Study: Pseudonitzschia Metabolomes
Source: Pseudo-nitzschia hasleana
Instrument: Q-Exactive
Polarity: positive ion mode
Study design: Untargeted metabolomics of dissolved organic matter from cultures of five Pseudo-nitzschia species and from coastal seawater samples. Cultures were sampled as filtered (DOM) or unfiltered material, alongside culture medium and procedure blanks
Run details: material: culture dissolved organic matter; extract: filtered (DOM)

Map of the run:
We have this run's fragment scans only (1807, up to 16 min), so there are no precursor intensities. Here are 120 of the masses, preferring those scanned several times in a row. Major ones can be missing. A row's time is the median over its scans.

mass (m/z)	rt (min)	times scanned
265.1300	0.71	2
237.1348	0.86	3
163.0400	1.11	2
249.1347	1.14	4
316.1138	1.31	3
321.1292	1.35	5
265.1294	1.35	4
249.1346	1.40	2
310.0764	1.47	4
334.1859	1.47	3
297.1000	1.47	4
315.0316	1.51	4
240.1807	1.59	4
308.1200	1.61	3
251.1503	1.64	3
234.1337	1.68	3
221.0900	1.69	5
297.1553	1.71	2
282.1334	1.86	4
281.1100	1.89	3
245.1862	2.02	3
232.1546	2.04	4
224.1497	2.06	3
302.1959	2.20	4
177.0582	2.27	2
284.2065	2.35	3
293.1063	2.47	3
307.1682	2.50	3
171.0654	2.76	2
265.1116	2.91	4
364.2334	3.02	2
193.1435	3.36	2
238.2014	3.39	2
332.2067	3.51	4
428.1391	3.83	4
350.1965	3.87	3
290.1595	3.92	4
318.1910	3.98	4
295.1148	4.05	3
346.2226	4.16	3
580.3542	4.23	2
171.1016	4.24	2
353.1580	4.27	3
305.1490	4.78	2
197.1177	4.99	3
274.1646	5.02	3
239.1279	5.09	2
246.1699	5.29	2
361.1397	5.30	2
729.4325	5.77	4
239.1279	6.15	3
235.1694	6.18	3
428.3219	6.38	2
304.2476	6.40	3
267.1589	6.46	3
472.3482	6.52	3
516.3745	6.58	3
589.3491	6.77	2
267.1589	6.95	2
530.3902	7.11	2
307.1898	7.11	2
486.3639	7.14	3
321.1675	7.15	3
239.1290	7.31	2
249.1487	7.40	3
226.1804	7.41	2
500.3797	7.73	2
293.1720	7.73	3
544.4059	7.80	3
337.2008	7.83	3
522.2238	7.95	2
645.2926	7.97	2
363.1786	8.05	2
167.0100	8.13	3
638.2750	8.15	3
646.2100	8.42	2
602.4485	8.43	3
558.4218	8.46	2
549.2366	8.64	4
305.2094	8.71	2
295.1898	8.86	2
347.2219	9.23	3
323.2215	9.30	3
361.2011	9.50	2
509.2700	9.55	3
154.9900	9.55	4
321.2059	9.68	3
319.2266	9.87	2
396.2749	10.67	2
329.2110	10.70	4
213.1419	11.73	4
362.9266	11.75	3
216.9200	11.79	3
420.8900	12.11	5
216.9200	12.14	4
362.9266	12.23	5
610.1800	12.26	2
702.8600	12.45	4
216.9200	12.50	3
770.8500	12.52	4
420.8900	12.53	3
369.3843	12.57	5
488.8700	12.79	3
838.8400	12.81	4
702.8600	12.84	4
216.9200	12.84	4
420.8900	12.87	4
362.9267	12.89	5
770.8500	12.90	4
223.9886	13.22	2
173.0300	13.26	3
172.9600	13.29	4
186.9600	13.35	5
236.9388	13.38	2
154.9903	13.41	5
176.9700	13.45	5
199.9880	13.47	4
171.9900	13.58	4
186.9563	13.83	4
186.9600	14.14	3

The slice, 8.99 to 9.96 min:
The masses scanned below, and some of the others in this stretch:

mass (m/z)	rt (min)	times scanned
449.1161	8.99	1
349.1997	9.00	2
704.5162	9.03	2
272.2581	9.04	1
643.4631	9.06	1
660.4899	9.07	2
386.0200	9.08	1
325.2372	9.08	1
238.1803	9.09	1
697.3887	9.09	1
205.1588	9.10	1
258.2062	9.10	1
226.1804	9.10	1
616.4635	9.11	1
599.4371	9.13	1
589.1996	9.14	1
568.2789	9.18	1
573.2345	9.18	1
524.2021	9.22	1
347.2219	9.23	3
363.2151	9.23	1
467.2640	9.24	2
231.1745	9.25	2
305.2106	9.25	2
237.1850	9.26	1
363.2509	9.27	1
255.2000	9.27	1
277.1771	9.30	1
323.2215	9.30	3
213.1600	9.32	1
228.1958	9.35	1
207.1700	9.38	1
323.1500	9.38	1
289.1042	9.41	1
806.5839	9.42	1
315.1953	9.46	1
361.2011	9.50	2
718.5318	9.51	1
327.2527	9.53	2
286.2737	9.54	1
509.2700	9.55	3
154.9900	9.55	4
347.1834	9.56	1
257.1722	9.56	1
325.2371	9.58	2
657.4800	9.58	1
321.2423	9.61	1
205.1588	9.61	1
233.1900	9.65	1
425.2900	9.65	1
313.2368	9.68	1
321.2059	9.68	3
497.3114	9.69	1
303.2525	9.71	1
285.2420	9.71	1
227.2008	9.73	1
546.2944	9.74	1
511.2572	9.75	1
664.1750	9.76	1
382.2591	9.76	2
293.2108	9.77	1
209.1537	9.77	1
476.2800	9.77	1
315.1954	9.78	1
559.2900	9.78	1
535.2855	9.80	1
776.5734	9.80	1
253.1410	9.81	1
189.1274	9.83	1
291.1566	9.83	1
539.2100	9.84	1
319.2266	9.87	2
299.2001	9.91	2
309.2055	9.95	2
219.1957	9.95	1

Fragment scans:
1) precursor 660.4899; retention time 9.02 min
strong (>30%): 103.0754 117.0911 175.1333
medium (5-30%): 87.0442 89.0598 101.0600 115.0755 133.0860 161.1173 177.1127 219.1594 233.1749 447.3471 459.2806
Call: C32H70NO12+; most likely C32H66O12 as [M+NH4]+. No structure assigned. (p = 0.98).
Annotated peaks:
87.0442 = C4H7O2+
89.0598 = C4H9O2+
101.0600 = C5H9O2+
103.0754 = C5H11O2+
115.0755 = C6H11O2+
117.0911 = C6H13O2+
133.0860 = C6H13O3+
161.1173 = C8H17O3+
175.1333 = C9H19O3+
177.1127 = C8H17O4+
219.1594 = C11H23O4+
233.1749 = C12H25O4+
459.2806 = C20H43O11+
Possible structures for C32H66O12 [M+NH4]+ (probability):
CC(O)COC(C)COC(C)COC(C)COC(C)COC(C)COC(C)COC(C)COC(C)COC(C)COCCO (in silico), p=8%
CC(CO)OCC(C)OCC(C)OCC(C)OCC(C)OCC(C)OCC(C)OCC(C)OCC(C)OCC(C)OCCO (in silico), p=6%
CCOCC(O)COC(C)COC(C)COC(C)COC(C)COC(C)COC(C)COC(C)COC(C)COC(C)CO, p=4%
other, p=82%

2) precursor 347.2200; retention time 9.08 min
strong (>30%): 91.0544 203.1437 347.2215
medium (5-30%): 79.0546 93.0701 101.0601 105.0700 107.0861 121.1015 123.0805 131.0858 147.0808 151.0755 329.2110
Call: Ion formula C21H31O4+; adduct and structure open. (p = 1.00).
Annotated peaks:
79.0546 = C6H7+
91.0544 = C7H7+
93.0701 = C7H9+
101.0601 = C5H9O2+
105.0700 = C8H9+
107.0861 = C8H11+
121.1015 = C9H13+
123.0805 = C8H11O+
131.0858 = C10H11+
147.0808 = C10H11O+
151.0755 = C9H11O2+
203.1437 = C14H19O+
329.2110 = C21H29O3+ (H2O lost)
347.2215 = C21H31O4+ precursor

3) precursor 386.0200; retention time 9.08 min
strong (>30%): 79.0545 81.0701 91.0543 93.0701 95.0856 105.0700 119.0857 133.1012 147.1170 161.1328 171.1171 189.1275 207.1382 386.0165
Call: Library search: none. Formula: undetermined. Fragments with one fitting formula: 171.1171 C13H15+, 161.1328 C12H17+, 147.1170 C11H15+, 133.1012 C10H13+, 119.0857 C9H11+, 105.0700 C8H9+, 95.0856 C7H11+, 93.0701 C7H9+, 91.0543 C7H7+, 81.0701 C6H9+, 79.0545 C6H7+. Often a marker: 91.0543 (benzyl or tropylium); isomers are possible.

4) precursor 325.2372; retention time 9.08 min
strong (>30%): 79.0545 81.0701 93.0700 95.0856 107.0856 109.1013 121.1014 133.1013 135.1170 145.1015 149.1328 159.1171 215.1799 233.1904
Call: Ion formula C19H33O4+; adduct and structure open. (p = 1.00).
Annotated peaks:
79.0545 = C6H7+
81.0701 = C6H9+
93.0700 = C7H9+
95.0856 = C7H11+
107.0856 = C8H11+
109.1013 = C8H13+
121.1014 = C9H13+
133.1013 = C10H13+
135.1170 = C10H15+
145.1015 = C11H13+
149.1328 = C11H17+
159.1171 = C12H15+
215.1799 = C16H23+
233.1904 = C16H25O+ (C3H8O3 lost)

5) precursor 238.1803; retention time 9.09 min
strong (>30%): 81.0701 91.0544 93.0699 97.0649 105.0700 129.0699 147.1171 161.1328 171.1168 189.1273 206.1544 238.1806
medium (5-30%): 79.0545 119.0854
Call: Best ion formula, uncertain: C14H24NO2+. (p = 0.66).
Annotated peaks:
79.0545 = C6H7+
81.0701 = C6H9+
91.0544 = C7H7+
93.0699 = C7H9+
97.0649 = C6H9O+
105.0700 = C8H9+
119.0854 = C9H11+
129.0699 = C10H9+
147.1171 = C11H15+ (C3H9NO2 lost)
161.1328 = C12H17+ (C2H7NO2 lost)
171.1168 = C13H15+
189.1273 = C13H17O+
206.1544 = C13H20NO+ (CH4O lost)
238.1806 = C14H24NO2+ precursor

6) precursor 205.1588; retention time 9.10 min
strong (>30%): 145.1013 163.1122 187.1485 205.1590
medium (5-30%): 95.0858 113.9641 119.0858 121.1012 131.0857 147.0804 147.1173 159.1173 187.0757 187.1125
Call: Ion formula C14H21O+; adduct and structure open. (p = 1.00).
Annotated peaks:
95.0858 = C7H11+
119.0858 = C9H11+ (C5H10O lost)
121.1012 = C9H13+ (C5H8O lost)
131.0857 = C10H11+ (C4H10O lost)
145.1013 = C11H13+ (C3H8O lost)
147.0804 = C10H11O+ (C4H10 lost)
147.1173 = C11H15+ (C3H6O lost)
159.1173 = C12H15+ (C2H6O lost)
163.1122 = C11H15O+ (C3H6 lost)
187.1485 = C14H19+ (H2O lost)
205.1590 = C14H21O+ precursor

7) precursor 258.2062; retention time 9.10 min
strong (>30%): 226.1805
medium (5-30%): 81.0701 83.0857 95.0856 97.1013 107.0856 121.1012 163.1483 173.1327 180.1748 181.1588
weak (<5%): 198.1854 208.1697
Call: Ion formula C14H28NO3+; adduct and structure open. (p = 1.00). Class: Fatty Acyls.
Annotated peaks:
81.0701 = C6H9+
83.0857 = C6H11+
95.0856 = C7H11+
97.1013 = C7H13+
107.0856 = C8H11+
121.1012 = C9H13+
163.1483 = C12H19+
173.1327 = C13H17+
180.1748 = C12H22N+ (C2H6O3 lost)
181.1588 = C12H21O+ (C2H7NO2 lost)
198.1854 = C12H24NO+ (C2H4O2 lost)
208.1697 = C13H22NO+
226.1805 = C13H24NO2+ (CH4O lost)

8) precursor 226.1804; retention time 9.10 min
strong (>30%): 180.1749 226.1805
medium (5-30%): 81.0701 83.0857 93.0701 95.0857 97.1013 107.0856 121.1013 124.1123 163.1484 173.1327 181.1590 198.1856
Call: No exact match. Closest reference: Brassylic acid, O=C(O)CCCCCCCCCCCC(=O)O ([M+H-H2O]+ 227.1642), shifted by -0.9840 (+HN -O). Ion formula C13H24NO2+. The scaffold is a hypothesis.
Annotated peaks:
81.0701 = C6H9+
83.0857 = C6H11+
93.0701 = C7H9+
95.0857 = C7H11+
97.1013 = C7H13+
107.0856 = C8H11+
121.1013 = C9H13+
124.1123 = C8H14N+
163.1484 = C12H19+ (CH5NO2 lost)
173.1327 = C13H17+ (2 H2O + NH3 lost)
180.1749 = C12H22N+ (CH2O2 lost)
181.1590 = C12H21O+ (CH3NO lost)
226.1805 = C13H24NO2+ precursor

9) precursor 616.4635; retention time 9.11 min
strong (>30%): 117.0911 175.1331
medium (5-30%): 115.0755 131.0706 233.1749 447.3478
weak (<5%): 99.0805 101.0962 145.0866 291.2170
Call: [M+NH4]+ of C30H62O11: PPG (10), CC(O)COC(C)COC(C)COC(C)COC(C)COC(C)COC(C)COC(C)COC(C)COC(C)CO, or an isomer much like it. (p = 0.94). Class: Organooxygen compounds.
Annotated peaks:
99.0805 = C6H11O+
101.0962 = C6H13O+
115.0755 = C6H11O2+
117.0911 = C6H13O2+
131.0706 = C6H11O3+
145.0866 = C7H13O3+
175.1331 = C9H19O3+
233.1749 = C12H25O4+
291.2170 = C15H31O5+
Possible structures for C30H62O11 [M+NH4]+ (probability):
PPG (10), CC(O)COC(C)COC(C)COC(C)COC(C)COC(C)COC(C)COC(C)COC(C)COC(C)CO, p=47%
CC(O)COC(C)COC(C)COC(C)COC(C)COCC(C)OCC(C)OCC(C)OCC(C)OCC(C)O, p=10%
other, p=43%

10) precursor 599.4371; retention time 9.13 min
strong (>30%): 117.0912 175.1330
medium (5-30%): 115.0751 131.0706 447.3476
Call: Elutes with scan 9, and together they fit one molecule, C30H62O11, as [M+NH4]+ there and [M+H]+ here. Tentatively PPG (10), CC(O)COC(C)COC(C)COC(C)COC(C)COC(C)COC(C)COC(C)COC(C)COC(C)CO (C30H62O11, [M+H]+). (p = 0.50). Class: Organooxygen compounds.
Annotated peaks:
115.0751 = C6H11O2+
117.0912 = C6H13O2+
131.0706 = C6H11O3+
175.1330 = C9H19O3+
Possible structures for C30H62O11 [M+H]+ (probability):
PPG (10), CC(O)COC(C)COC(C)COC(C)COC(C)COC(C)COC(C)COC(C)COC(C)COC(C)CO, p=50%
CC(O)COC(C)COC(C)COC(C)COC(C)COCC(C)OCC(C)OCC(C)OCC(C)OCC(C)O, p=9%
other, p=41%

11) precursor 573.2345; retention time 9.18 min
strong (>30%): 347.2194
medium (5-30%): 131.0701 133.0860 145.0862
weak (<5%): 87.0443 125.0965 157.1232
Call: A weak lead: SQMG 16:3, C25H42O11S, [M+Na]+. Another ion of the same compound would help confirm this. (p = 0.68).
Annotated peaks:
87.0443 = C4H7O2+
125.0965 = C8H13O+
131.0701 = C6H11O3+
133.0860 = C6H13O3+
145.0862 = C7H13O3+
157.1232 = C9H17O2+
347.2194 = C19H32NaO4+

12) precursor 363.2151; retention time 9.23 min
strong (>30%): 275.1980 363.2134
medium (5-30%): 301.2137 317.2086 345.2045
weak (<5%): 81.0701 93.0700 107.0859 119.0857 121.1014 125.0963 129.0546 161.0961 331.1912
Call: C19H32NaO5+; most likely C19H32O5 as [M+Na]+. No structure assigned. (p = 0.76).
Annotated peaks:
81.0701 = C6H9+
93.0700 = C7H9+
107.0859 = C8H11+
119.0857 = C9H11+
121.1014 = C9H13+
125.0963 = C8H13O+
129.0546 = C6H9O3+
161.0961 = C11H13O+
275.1980 = C16H28NaO2+ (C3H4O3 lost)
301.2137 = C18H30NaO2+ (CH2O3 lost)
317.2086 = C18H30NaO3+ (CH2O2 lost)
345.2045 = C19H30NaO4+ (H2O lost)
363.2134 = C19H32NaO5+ precursor

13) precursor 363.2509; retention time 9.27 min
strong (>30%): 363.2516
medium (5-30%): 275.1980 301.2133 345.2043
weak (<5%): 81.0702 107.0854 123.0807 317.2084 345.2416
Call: C20H36NaO4+; most likely C20H36O4 as [M+Na]+. No structure assigned. (p = 0.80).
Annotated peaks:
81.0702 = C6H9+
107.0854 = C8H11+
123.0807 = C8H11O+
275.1980 = C16H28NaO2+ (C4H8O2 lost)
301.2133 = C18H30NaO2+ (C2H6O2 lost)
317.2084 = C18H30NaO3+ (C2H6O lost)
345.2416 = C20H34NaO3+ (H2O lost)
363.2516 = C20H36NaO4+ precursor

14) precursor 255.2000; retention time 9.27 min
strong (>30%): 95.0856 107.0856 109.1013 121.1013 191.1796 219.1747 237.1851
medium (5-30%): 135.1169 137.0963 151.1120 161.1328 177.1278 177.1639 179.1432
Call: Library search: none. Formula: undetermined.

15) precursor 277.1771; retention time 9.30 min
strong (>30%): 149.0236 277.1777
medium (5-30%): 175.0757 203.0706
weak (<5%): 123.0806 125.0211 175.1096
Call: Best ion formula, uncertain: C15H26NaO3+. A better scan would help confirm this.

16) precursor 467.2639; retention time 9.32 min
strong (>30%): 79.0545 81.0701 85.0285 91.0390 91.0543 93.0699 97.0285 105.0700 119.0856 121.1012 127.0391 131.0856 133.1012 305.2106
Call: Likely the lipid MGMG 16:4 (C25H40O9, [M+H-H2O]+). (p = 0.78).
Annotated peaks:
79.0545 = C6H7+
81.0701 = C6H9+
85.0285 = C4H5O2+
91.0390 = C3H7O3+
91.0543 = C7H7+
93.0699 = C7H9+
97.0285 = C5H5O2+
105.0700 = C8H9+
119.0856 = C9H11+
121.1012 = C9H13+
127.0391 = C6H7O3+
131.0856 = C10H11+
133.1012 = C10H13+
305.2106 = C19H29O3+

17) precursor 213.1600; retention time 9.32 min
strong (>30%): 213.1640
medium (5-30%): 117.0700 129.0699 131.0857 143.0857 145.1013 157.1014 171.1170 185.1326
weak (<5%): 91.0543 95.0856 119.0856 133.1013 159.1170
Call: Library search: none. Formula: undetermined. Fragments with one fitting formula: 133.1013 C10H13+, 119.0856 C9H11+, 95.0856 C7H11+, 91.0543 C7H7+.

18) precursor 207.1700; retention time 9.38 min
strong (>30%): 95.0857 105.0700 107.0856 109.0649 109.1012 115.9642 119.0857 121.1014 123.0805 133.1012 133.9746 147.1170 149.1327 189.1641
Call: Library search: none. Formula: undetermined.

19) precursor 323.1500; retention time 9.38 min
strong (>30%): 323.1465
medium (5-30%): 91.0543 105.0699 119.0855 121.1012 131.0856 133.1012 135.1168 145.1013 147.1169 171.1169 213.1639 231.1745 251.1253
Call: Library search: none. Ranked ion formulas (unconfirmed): C17H23O6+, score 0.32. Neutral losses: C6H8O6 to 147.1169. Fragments with one fitting formula: 171.1169 C13H15+, 147.1169 C11H15+, 145.1013 C11H13+, 135.1168 C10H15+, 133.1012 C10H13+, 131.0856 C10H11+, 121.1012 C9H13+, 119.0855 C9H11+, 105.0699 C8H9+, 91.0543 C7H7+. Often a marker: 91.0543 (benzyl or tropylium); isomers are possible.

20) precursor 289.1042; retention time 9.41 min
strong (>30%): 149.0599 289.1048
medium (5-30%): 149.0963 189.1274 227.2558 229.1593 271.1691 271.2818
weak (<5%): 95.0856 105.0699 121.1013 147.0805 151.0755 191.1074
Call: C14H18NaO5+; most likely C14H18O5 as [M+Na]+. No structure assigned. (p = 0.82). Class: Benzene and substituted derivatives. Another ion of the same compound would help confirm this.
Annotated peaks:
95.0856 = C7H11+
105.0699 = C8H9+
121.1013 = C9H13+
147.0805 = C10H11O+
149.0599 = C9H9O2+
149.0963 = C10H13O+
151.0755 = C9H11O2+
191.1074 = C12H15O2+ (C2H3NaO3 lost)
289.1048 = C14H18NaO5+ precursor

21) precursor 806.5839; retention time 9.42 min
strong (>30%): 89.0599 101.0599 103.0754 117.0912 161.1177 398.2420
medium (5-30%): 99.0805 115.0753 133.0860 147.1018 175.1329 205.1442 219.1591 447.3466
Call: Best ion formula, uncertain: C39H84NO15+. (p = 0.65).
Annotated peaks:
89.0599 = C4H9O2+
99.0805 = C6H11O+
101.0599 = C5H9O2+
103.0754 = C5H11O2+
115.0753 = C6H11O2+
117.0912 = C6H13O2+
133.0860 = C6H13O3+
147.1018 = C7H15O3+
161.1177 = C8H17O3+
175.1329 = C9H19O3+
205.1442 = C10H21O4+
219.1591 = C11H23O4+

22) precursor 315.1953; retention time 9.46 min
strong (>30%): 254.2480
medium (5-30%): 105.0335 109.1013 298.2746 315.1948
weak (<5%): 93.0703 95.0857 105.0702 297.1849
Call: Best ion formula, uncertain: C20H27O3+. Some main peaks are unassigned, so the spectrum may be mixed.

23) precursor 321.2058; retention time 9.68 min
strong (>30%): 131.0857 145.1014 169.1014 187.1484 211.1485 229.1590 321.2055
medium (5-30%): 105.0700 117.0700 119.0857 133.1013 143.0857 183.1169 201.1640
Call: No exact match. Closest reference: Verrucarol, CC1=CC2OC3CC(O)C(C)(C2(CO)CC1)C31CO1 ([M+H]+ 267.1591), shifted by +54.0470 (+C4H6). Formula C19H28O4, [M+H]+. The formula is firmer than the structure.
Annotated peaks:
105.0700 = C8H9+
119.0857 = C9H11+
131.0857 = C10H11+
133.1013 = C10H13+
143.0857 = C11H11+
145.1014 = C11H13+
169.1014 = C13H13+
187.1484 = C14H19+
201.1640 = C15H21+
211.1485 = C16H19+
229.1590 = C16H21O+ (C3H8O3 lost)
321.2055 = C19H29O4+ precursor

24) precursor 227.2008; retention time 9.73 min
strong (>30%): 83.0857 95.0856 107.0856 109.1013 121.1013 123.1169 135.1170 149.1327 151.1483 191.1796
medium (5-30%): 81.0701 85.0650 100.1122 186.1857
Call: Ion formula C14H27O2+; adduct and structure open. (p = 1.00).
Annotated peaks:
81.0701 = C6H9+
83.0857 = C6H11+
85.0650 = C5H9O+
95.0856 = C7H11+
107.0856 = C8H11+
109.1013 = C8H13+
121.1013 = C9H13+
123.1169 = C9H15+
149.1327 = C11H17+
151.1483 = C11H19+ (C3H8O2 lost)
191.1796 = C14H23+ (2 H2O lost)

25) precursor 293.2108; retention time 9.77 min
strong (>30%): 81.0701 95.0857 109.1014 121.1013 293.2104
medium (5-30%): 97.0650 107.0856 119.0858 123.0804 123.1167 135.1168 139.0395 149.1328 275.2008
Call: Ion formula C18H29O3+; adduct and structure open. (p = 0.99).
Annotated peaks:
81.0701 = C6H9+
95.0857 = C7H11+
97.0650 = C6H9O+
107.0856 = C8H11+
109.1014 = C8H13+
119.0858 = C9H11+
121.1013 = C9H13+
123.0804 = C8H11O+
123.1167 = C9H15+
135.1168 = C10H15+
139.0395 = C7H7O3+
149.1328 = C11H17+
275.2008 = C18H27O2+ (H2O lost)
293.2104 = C18H29O3+ precursor

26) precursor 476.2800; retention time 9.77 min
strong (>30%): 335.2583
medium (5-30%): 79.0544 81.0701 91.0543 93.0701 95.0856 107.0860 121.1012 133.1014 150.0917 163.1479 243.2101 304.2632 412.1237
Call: C23H43NO7P+; most likely C23H42NO7P as [M+H]+. No structure assigned. (p = 0.90). Class: Glycerophospholipids.
Annotated peaks:
79.0544 = C6H7+
81.0701 = C6H9+
91.0543 = C7H7+
93.0701 = C7H9+
95.0856 = C7H11+
107.0860 = C8H11+
121.1012 = C9H13+
133.1014 = C10H13+
150.0917 = C9H12NO+
163.1479 = C12H19+
243.2101 = C18H27+
304.2632 = C20H34NO+
335.2583 = C21H35O3+

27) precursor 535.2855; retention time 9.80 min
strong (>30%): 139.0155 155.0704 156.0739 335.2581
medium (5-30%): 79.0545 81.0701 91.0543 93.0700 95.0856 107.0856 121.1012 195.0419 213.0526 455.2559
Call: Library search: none. Ranked ion formulas (unconfirmed): C26H48O7PS+, score 0.11. Fragments with one fitting formula: 155.0704 C8H11O3+, 121.1012 C9H13+, 107.0856 C8H11+, 95.0856 C7H11+, 93.0700 C7H9+, 91.0543 C7H7+, 81.0701 C6H9+, 79.0545 C6H7+.

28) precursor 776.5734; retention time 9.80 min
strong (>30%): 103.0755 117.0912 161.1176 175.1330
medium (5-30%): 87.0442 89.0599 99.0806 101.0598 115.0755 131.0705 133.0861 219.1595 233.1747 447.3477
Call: C38H82NO14+; most likely C38H78O14 as [M+NH4]+. No structure assigned. (p = 0.78).
Annotated peaks:
87.0442 = C4H7O2+
89.0599 = C4H9O2+
99.0806 = C6H11O+
101.0598 = C5H9O2+
103.0755 = C5H11O2+
115.0755 = C6H11O2+
117.0912 = C6H13O2+
131.0705 = C6H11O3+
133.0861 = C6H13O3+
161.1176 = C8H17O3+
175.1330 = C9H19O3+
219.1595 = C11H23O4+
233.1747 = C12H25O4+
Possible structures for C38H78O14 [M+NH4]+ (probability):
CCOCC(O)COC(C)COC(C)COC(C)COC(C)COC(C)COC(C)COC(C)COC(C)COC(C)COC(C)COC(C)CO, p=13%
CC(O)COC(C)COC(C)COC(C)COC(C)COC(C)COC(C)COC(C)COC(C)COC(C)COC(C)COC(C)COCCO (in silico), p=8%
CC(CO)OCC(C)OCC(C)OCC(C)OCC(C)OCC(C)OCC(C)OCC(C)OCC(C)OCC(C)OCC(C)OCC(C)OCCO (in silico), p=6%
other, p=73%

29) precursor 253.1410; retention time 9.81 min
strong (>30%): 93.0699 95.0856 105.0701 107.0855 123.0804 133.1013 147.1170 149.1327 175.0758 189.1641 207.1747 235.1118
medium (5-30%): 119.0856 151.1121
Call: Best ion formula, uncertain: C14H21O4+. (p = 0.74).
Annotated peaks:
93.0699 = C7H9+
95.0856 = C7H11+
105.0701 = C8H9+
107.0855 = C8H11+
119.0856 = C9H11+
123.0804 = C8H11O+
133.1013 = C10H13+
147.1170 = C11H15+
149.1327 = C11H17+
151.1121 = C10H15O+
175.0758 = C11H11O2+

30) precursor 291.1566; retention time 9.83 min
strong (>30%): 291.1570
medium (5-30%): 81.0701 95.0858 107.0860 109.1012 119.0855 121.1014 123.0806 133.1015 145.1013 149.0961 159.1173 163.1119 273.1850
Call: Best ion formula, uncertain: C15H24NaO4+. (p = 0.54).
Annotated peaks:
81.0701 = C6H9+
95.0858 = C7H11+
107.0860 = C8H11+
109.1012 = C8H13+
119.0855 = C9H11+
121.1014 = C9H13+
123.0806 = C8H11O+
133.1015 = C10H13+
145.1013 = C11H13+
149.0961 = C10H13O+
159.1173 = C12H15+
163.1119 = C11H15O+
291.1570 = C15H24NaO4+ precursor

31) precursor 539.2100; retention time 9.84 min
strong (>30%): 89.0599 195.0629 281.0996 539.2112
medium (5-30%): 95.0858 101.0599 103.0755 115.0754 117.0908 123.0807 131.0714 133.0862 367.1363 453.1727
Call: Ion formula C24H36NaO12+; adduct and structure open. A better scan would help confirm this. (p = 0.91).
Annotated peaks:
89.0599 = C4H9O2+
95.0858 = C7H11+
101.0599 = C5H9O2+
103.0755 = C5H11O2+
115.0754 = C6H11O2+
117.0908 = C6H13O2+
123.0807 = C8H11O+
133.0862 = C6H13O3+
195.0629 = C8H12NaO4+
281.0996 = C12H18NaO6+
367.1363 = C16H24NaO8+
453.1727 = C20H30NaO10+ (C4H6O2 lost)
539.2112 = C24H36NaO12+ precursor

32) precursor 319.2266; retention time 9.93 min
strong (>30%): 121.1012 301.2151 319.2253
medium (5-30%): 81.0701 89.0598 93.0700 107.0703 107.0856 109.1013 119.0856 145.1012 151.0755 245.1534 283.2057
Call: Ion formula C20H31O3+; adduct and structure open. (p = 1.00).
Annotated peaks:
81.0701 = C6H9+
93.0700 = C7H9+
107.0703 = C4H11O3+
107.0856 = C8H11+
109.1013 = C8H13+
119.0856 = C9H11+
121.1012 = C9H13+
145.1012 = C11H13+
151.0755 = C9H11O2+
245.1534 = C16H21O2+ (C4H10O lost)
283.2057 = C20H27O+ (2 H2O lost)
319.2253 = C20H31O3+ precursor

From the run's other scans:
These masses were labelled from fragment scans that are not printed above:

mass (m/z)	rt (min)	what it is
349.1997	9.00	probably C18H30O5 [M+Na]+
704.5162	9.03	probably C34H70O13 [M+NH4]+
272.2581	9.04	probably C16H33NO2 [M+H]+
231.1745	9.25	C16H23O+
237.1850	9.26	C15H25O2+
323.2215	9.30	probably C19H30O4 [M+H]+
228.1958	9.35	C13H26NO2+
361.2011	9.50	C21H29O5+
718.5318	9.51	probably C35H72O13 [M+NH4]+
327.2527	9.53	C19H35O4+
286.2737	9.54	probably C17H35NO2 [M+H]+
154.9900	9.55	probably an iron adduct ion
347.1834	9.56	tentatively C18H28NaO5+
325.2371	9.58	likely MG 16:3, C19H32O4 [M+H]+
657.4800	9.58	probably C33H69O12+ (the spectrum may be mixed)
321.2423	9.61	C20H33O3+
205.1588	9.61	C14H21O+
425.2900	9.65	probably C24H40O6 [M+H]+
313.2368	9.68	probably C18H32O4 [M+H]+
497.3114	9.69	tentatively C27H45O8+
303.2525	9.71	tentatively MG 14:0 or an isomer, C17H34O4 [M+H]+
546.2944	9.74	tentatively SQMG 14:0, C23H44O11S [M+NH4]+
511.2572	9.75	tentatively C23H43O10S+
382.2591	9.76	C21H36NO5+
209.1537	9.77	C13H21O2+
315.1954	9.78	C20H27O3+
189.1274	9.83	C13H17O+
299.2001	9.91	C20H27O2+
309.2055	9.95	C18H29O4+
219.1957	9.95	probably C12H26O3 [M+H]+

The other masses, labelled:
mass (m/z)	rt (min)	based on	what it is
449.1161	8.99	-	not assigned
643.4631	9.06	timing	probably [M+H]+ of the molecule that gives 660.4899 (C32H66O12)
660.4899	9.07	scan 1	probably C32H66O12 [M+NH4]+
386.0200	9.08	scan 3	not assigned
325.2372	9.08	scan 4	C19H33O4+
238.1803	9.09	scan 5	tentatively C14H24NO2+
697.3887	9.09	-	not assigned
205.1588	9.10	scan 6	C14H21O+
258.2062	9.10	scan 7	C14H28NO3+
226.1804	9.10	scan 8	C13H24NO2+
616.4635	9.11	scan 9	PPG (10) or an isomer, C30H62O11 [M+NH4]+, usually a lab contaminant
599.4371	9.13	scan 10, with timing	probably [M+H]+ of the molecule that gives 616.4635 (PPG (10) or an isomer), usually a lab contaminant
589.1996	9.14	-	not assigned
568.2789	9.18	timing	probably [M+NH4]+ of the molecule that gives 573.2345 (tentatively SQMG 16:3)
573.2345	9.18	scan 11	tentatively SQMG 16:3, C25H42O11S [M+Na]+
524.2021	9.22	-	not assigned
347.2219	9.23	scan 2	C21H31O4+
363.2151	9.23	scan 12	probably C19H32O5 [M+Na]+
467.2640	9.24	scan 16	likely MGMG 16:4, C25H40O9 [M+H-H2O]+
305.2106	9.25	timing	probably [M+H-H2O]+ of the molecule that gives 323.2215 (C19H30O4)
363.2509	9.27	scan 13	probably C20H36O4 [M+Na]+
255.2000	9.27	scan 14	not assigned
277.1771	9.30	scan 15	tentatively C15H26NaO3+
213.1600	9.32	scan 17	not assigned
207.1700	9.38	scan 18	not assigned
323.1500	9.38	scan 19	not assigned
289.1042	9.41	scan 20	probably C14H18O5 [M+Na]+
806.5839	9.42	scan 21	tentatively C39H84NO15+
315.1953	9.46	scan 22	tentatively C20H27O3+ (the spectrum may be mixed)
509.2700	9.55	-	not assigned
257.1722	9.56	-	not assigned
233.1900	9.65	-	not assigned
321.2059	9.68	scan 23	probably C19H28O4 [M+H]+
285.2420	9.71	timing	probably [M+H-H2O]+ of the molecule that gives 303.2525 (tentatively MG 14:0 or an isomer)
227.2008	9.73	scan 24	C14H27O2+
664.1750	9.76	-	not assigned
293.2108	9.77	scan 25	C18H29O3+
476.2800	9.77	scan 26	probably C23H42NO7P [M+H]+
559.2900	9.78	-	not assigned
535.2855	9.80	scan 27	not assigned
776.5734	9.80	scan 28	probably C38H78O14 [M+NH4]+
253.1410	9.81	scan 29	tentatively C14H21O4+
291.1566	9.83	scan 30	tentatively C15H24NaO4+
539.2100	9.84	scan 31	probably C24H36NaO12+
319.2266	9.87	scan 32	C20H31O3+

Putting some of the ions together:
- At 9.07 min, 2 masses probably come from one molecule, C32H66O12: 660.4899 [M+NH4]+ and 643.4631 [M+H]+.
- At 9.11 min, 2 masses probably come from one molecule, PPG (10) or an isomer (C30H62O11), usually a lab contaminant: 616.4635 [M+NH4]+ and 599.4371 [M+H]+.
- At 9.18 min, 2 masses probably come from one molecule, tentatively SQMG 16:3 (C25H42O11S): 573.2345 [M+Na]+ and 568.2789 [M+NH4]+.
- At 9.30 min, 2 masses probably come from one molecule, C19H30O4: 323.2215 [M+H]+ and 305.2106 [M+H-H2O]+.
- At 9.71 min, 2 masses probably come from one molecule, tentatively MG 14:0 or an isomer (C17H34O4): 303.2525 [M+H]+ and 285.2420 [M+H-H2O]+.